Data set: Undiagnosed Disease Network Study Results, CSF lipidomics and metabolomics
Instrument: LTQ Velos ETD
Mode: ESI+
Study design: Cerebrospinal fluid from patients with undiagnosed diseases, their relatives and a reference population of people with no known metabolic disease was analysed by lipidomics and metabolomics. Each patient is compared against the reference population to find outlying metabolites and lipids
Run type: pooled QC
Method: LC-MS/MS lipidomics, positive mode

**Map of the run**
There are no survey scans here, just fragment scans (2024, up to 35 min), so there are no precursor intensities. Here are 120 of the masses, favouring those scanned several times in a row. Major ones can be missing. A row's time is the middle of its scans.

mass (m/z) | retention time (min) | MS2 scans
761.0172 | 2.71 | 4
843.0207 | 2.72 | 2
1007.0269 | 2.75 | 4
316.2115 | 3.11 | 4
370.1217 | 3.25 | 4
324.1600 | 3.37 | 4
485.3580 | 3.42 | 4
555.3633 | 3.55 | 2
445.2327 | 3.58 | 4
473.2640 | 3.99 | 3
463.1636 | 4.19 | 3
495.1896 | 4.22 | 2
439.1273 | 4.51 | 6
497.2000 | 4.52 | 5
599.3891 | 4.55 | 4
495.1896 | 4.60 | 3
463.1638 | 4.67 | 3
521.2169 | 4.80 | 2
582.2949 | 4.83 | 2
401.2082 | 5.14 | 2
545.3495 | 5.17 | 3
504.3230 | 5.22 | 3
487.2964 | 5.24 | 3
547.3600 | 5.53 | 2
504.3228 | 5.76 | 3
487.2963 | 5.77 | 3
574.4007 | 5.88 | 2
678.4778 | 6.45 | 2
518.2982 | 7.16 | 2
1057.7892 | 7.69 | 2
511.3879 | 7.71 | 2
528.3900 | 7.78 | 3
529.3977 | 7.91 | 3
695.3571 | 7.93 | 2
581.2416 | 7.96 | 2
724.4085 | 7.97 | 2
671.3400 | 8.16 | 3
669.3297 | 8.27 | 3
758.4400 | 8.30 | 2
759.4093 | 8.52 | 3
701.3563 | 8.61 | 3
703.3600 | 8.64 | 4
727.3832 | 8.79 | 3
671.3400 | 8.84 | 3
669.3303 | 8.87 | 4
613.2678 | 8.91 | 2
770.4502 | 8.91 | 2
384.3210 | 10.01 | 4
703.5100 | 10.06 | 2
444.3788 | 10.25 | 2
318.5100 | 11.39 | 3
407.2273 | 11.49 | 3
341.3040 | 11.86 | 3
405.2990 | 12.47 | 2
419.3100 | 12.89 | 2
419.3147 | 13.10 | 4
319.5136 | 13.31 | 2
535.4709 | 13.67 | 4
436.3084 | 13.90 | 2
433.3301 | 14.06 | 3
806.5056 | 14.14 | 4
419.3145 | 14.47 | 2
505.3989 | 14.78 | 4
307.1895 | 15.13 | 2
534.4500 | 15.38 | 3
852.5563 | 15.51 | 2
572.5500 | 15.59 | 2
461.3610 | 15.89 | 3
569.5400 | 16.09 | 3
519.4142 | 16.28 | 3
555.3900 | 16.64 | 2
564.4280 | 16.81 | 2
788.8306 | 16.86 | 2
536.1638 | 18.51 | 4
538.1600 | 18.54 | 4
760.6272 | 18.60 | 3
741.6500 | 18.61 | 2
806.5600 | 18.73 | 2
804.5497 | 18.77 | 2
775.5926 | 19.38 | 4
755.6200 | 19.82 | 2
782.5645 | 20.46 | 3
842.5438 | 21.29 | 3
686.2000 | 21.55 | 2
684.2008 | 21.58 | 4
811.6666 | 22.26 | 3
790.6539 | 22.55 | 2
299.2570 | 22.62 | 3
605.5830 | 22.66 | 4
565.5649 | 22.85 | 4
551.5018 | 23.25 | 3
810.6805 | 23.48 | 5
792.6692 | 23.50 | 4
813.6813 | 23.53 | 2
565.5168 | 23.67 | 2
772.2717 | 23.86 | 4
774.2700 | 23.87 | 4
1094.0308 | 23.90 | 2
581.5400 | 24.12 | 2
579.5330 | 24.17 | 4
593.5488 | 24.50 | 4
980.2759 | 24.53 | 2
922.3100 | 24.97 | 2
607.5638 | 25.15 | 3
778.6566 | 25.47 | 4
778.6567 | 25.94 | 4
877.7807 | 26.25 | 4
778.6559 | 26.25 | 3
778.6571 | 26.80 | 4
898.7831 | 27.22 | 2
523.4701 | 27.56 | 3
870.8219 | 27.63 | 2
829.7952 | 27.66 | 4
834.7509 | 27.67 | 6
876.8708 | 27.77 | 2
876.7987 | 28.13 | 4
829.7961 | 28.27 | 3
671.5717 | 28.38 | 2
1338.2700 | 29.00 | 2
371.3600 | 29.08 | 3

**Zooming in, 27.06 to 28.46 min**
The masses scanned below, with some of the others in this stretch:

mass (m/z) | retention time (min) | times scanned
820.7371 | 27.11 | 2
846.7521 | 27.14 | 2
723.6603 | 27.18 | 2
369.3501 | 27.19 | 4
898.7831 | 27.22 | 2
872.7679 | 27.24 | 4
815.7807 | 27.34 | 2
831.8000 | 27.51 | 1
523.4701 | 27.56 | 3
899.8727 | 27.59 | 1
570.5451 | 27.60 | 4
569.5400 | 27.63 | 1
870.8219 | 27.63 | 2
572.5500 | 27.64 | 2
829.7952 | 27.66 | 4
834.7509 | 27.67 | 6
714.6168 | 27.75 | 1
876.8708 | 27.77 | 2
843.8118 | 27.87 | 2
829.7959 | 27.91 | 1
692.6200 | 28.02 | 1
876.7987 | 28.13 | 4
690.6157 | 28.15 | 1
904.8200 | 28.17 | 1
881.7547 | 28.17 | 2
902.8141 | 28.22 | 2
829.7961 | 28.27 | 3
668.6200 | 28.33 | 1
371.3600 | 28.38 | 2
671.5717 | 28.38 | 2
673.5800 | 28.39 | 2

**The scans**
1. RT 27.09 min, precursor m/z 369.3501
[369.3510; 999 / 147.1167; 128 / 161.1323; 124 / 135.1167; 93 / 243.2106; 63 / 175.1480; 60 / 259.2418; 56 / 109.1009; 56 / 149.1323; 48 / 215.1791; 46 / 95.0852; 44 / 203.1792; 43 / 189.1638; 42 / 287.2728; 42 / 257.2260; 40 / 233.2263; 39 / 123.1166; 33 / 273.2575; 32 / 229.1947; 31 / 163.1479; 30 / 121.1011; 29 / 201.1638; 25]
The ion is C27H45+. Estimated probability 1.00. Class: Steroids and steroid derivatives.
Peaks:
369.3510 C27H45+ (precursor)
287.2728 C21H35+ loss of C6H10
273.2575 C20H33+ loss of C7H12
259.2418 C19H31+
257.2260 C19H29+
243.2106 C18H27+
233.2263 C17H29+
229.1947 C17H25+
215.1791 C16H23+
203.1792 C15H23+
201.1638 C15H21+
189.1638 C14H21+
175.1480 C13H19+
163.1479 C12H19+
161.1323 C12H17+
149.1323 C11H17+
147.1167 C11H15+
135.1167 C10H15+
123.1166 C9H15+
121.1011 C9H13+
109.1009 C8H13+
95.0852 C7H11+

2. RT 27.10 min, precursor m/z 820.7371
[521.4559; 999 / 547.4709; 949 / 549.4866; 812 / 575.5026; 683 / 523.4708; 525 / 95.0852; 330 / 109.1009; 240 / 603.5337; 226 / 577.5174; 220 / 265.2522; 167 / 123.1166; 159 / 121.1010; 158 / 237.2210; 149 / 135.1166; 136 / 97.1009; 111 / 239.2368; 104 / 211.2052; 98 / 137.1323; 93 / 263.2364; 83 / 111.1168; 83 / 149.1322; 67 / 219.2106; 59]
triacylglycerol; TG 48:2; C51H94O6; [M+NH4]+.
Peaks:
603.5337 C39H71O4+
577.5174 C37H69O4+
575.5026 C37H67O4+
549.4866 C35H65O4+
547.4709 C35H63O4+
523.4708 C33H63O4+
521.4559 C33H61O4+
265.2522 C18H33O+
263.2364 C18H31O+
239.2368 C16H31O+
237.2210 C16H29O+
219.2106 C16H27+
211.2052 C14H27O+
149.1322 C11H17+
137.1323 C10H17+
135.1166 C10H15+
123.1166 C9H15+
121.1010 C9H13+
111.1168 C8H15+
109.1009 C8H13+
97.1009 C7H13+
95.0852 C7H11+

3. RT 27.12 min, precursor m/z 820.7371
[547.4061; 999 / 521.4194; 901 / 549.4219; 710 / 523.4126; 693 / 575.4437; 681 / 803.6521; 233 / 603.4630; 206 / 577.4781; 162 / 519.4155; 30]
Tentative composition C51H98NO6+. Much of the strong signal is not assigned to this ion.

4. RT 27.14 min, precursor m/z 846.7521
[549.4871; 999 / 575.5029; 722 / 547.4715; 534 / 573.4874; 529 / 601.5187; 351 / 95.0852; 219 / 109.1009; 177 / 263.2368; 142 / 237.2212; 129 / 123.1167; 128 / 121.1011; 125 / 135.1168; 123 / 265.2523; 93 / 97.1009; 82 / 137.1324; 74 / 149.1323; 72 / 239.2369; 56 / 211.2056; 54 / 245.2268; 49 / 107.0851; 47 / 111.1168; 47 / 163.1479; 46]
Lipid: TG 50:3 (C53H96O6, [M+NH4]+).
Peaks:
601.5187 C39H69O4+
575.5029 C37H67O4+
573.4874 C37H65O4+
549.4871 C35H65O4+
547.4715 C35H63O4+
265.2523 C18H33O+
263.2368 C18H31O+
245.2268 C18H29+
239.2369 C16H31O+
237.2212 C16H29O+
211.2056 C14H27O+
163.1479 C12H19+
149.1323 C11H17+
137.1324 C10H17+
135.1168 C10H15+
123.1167 C9H15+
121.1011 C9H13+
111.1168 C8H15+
109.1009 C8H13+
107.0851 C8H11+
97.1009 C7H13+
95.0852 C7H11+

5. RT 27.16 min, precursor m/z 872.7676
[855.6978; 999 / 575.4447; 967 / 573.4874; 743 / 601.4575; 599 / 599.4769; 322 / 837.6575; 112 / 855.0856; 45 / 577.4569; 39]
Tentative composition C55H102NO6+. Much of the strong signal is not assigned to this ion.

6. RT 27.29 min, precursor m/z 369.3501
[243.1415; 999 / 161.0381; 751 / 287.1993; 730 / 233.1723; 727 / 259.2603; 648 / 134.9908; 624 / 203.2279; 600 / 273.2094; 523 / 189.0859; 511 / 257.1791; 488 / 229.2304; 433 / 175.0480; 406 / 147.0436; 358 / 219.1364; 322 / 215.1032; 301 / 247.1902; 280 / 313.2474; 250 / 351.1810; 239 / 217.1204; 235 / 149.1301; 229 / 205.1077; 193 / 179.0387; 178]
The ion is C27H45+. This scan alone may not settle the call. Much of the strong signal is not assigned to this ion.

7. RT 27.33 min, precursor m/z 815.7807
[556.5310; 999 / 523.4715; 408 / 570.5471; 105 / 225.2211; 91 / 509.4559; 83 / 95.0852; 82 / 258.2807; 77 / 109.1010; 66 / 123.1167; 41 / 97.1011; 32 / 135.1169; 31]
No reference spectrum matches. No formula scored well. Small ions: 109.1010 C8H13+, 95.0852 C7H11+.

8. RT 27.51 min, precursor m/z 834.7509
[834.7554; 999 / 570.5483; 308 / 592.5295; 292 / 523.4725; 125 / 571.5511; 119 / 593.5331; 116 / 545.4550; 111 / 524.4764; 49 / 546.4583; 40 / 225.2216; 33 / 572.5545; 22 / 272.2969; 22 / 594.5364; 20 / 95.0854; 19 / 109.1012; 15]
Tentative composition C52H100NO6+. This scan alone may not settle the call.

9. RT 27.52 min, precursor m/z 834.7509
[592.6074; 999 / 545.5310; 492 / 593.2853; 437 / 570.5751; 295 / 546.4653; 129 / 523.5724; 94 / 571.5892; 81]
Tentative composition C52H100NO6+. This scan alone may not settle the call.

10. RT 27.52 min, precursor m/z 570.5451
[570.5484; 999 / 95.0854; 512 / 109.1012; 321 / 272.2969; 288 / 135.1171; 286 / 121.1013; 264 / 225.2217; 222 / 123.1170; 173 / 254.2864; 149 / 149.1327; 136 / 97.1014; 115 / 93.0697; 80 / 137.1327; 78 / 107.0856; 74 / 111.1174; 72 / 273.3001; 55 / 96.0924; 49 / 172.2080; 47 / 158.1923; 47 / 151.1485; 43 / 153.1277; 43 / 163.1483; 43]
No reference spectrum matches. No formula scored well. Small ions: 163.1483 C12H19+, 153.1277 C10H17O+, 149.1327 C11H17+, 137.1327 C10H17+, 135.1171 C10H15+, 123.1170 C9H15+, 121.1013 C9H13+, 109.1012 C8H13+, 107.0856 C8H11+, 97.1014 C7H13+, 95.0854 C7H11+, 93.0697 C7H9+.

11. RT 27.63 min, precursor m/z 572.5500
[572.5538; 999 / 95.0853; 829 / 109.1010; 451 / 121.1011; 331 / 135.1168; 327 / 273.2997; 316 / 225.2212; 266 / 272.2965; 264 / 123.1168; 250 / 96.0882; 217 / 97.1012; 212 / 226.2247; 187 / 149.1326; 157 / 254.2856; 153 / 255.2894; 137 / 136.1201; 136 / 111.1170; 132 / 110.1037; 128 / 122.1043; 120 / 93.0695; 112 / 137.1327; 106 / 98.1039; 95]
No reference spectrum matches. No formula scored well. Small ions: 149.1326 C11H17+, 137.1327 C10H17+, 135.1168 C10H15+, 123.1168 C9H15+, 121.1011 C9H13+, 111.1170 C8H15+, 109.1010 C8H13+, 97.1012 C7H13+, 95.0853 C7H11+, 93.0695 C7H9+.

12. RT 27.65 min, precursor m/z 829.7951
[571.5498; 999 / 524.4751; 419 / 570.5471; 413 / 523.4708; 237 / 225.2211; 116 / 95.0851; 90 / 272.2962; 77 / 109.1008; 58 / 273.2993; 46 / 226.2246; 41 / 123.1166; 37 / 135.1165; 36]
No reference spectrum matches. No formula scored well. Small ions: 109.1008 C8H13+, 95.0851 C7H11+.

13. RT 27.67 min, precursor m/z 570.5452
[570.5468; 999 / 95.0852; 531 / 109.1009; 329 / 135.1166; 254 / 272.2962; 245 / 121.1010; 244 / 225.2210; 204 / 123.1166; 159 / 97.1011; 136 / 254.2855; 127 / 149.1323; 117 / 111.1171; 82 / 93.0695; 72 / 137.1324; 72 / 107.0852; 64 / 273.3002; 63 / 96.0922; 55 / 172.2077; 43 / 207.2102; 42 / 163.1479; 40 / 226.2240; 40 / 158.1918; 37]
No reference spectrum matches. Tentative formulas, best first: C35H72NO4+, score 0.55. If C35H72NO4+: assigned ions: 225.2210 C15H29O+, 207.2102 C15H27+, 163.1479 C12H19+, 149.1323 C11H17+, 137.1324 C10H17+, 135.1166 C10H15+, 123.1166 C9H15+, 121.1010 C9H13+, 111.1171 C8H15+, 109.1009 C8H13+, 107.0852 C8H11+, 97.1011 C7H13+, 95.0852 C7H11+, 93.0695 C7H9+.

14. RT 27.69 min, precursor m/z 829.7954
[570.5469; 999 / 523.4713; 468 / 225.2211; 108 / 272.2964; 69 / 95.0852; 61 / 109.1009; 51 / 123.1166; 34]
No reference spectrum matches. No formula scored well. Small ions: 109.1009 C8H13+, 95.0852 C7H11+.

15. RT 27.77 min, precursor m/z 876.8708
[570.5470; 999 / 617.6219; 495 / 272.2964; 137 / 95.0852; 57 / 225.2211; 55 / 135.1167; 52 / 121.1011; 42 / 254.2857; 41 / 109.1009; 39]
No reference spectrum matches. No formula scored well. Small ions: 135.1167 C10H15+, 95.0852 C7H11+.

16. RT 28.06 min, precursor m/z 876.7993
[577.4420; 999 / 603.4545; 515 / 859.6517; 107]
The ion is C55H106NO6+. This scan alone may not settle the call. Much of the strong signal is not assigned to this ion.

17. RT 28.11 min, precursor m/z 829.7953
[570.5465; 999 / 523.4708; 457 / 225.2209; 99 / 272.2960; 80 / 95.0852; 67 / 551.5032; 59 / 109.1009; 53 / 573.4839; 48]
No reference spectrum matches. No formula scored well. Small ions: 109.1009 C8H13+, 95.0852 C7H11+.

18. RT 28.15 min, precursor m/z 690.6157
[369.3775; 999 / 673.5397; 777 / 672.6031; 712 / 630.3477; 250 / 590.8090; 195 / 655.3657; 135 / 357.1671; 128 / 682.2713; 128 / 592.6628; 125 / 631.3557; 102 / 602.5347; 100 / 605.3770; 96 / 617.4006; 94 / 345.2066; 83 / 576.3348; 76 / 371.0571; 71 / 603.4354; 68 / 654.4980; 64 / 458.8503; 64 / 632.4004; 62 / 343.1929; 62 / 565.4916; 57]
Tentative composition C47H80NO2+. This scan alone may not settle the call. Much of the strong signal is not assigned to this ion.

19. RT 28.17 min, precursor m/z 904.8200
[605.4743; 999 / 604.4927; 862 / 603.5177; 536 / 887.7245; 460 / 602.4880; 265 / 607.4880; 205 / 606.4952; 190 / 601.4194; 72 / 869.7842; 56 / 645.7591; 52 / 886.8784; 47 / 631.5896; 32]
Tentative composition C57H108NO6+. What was isolated is the M+2 isotope of that ion.

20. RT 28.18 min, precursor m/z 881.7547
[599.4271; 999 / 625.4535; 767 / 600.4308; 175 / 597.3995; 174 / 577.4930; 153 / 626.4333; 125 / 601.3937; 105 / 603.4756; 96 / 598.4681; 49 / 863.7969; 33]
The ion is C55H102NaO6+. This scan alone may not settle the call.

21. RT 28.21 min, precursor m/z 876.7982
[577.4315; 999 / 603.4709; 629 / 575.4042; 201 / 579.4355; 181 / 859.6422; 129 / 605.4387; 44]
The ion is C55H106NO6+. This scan alone may not settle the call. Much of the strong signal is not assigned to this ion.

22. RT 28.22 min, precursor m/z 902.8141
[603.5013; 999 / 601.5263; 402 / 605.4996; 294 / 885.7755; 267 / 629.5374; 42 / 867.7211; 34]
Tentative composition C57H108NO6+.

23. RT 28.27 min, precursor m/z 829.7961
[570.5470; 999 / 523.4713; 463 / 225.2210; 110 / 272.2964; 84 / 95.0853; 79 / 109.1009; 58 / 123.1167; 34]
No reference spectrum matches. No formula scored well. Small ions: 109.1009 C8H13+, 95.0853 C7H11+.

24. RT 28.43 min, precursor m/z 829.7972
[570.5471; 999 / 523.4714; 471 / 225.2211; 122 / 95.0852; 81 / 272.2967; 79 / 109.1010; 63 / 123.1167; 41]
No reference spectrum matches. No formula scored well. Small ions: 109.1010 C8H13+, 95.0852 C7H11+.

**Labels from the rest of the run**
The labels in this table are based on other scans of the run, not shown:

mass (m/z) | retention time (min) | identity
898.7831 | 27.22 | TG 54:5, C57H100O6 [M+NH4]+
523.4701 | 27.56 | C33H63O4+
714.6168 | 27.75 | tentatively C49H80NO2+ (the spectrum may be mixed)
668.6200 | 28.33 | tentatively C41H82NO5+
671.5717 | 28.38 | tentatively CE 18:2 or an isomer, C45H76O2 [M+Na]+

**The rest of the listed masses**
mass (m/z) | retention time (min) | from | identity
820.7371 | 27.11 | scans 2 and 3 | TG 48:2, C51H94O6 [M+NH4]+
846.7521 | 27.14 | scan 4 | TG 50:3, C53H96O6 [M+NH4]+
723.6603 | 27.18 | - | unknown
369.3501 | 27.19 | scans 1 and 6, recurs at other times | C27H45+ (perhaps background, or a peak's tail)
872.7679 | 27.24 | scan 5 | tentatively C55H102NO6+ (the spectrum may be mixed)
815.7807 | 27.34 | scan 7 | unknown
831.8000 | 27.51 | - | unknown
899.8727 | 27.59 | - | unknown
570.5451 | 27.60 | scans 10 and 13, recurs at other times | unknown (perhaps background, or a peak's tail)
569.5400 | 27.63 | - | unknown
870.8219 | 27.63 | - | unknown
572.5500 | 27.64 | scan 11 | unknown
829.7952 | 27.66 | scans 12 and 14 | unknown
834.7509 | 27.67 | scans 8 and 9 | tentatively C52H100NO6+
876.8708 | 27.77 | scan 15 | unknown
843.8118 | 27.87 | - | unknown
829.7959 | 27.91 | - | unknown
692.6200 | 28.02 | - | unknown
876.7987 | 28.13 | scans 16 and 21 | probably C55H106NO6+ (the spectrum may be mixed)
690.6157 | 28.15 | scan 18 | tentatively C47H80NO2+ (the spectrum may be mixed)
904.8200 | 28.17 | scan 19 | perhaps an isotope peak of C57H108NO6+
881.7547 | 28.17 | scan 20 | probably C55H102NaO6+
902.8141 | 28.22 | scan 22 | tentatively C57H108NO6+
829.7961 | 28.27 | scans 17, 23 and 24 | unknown
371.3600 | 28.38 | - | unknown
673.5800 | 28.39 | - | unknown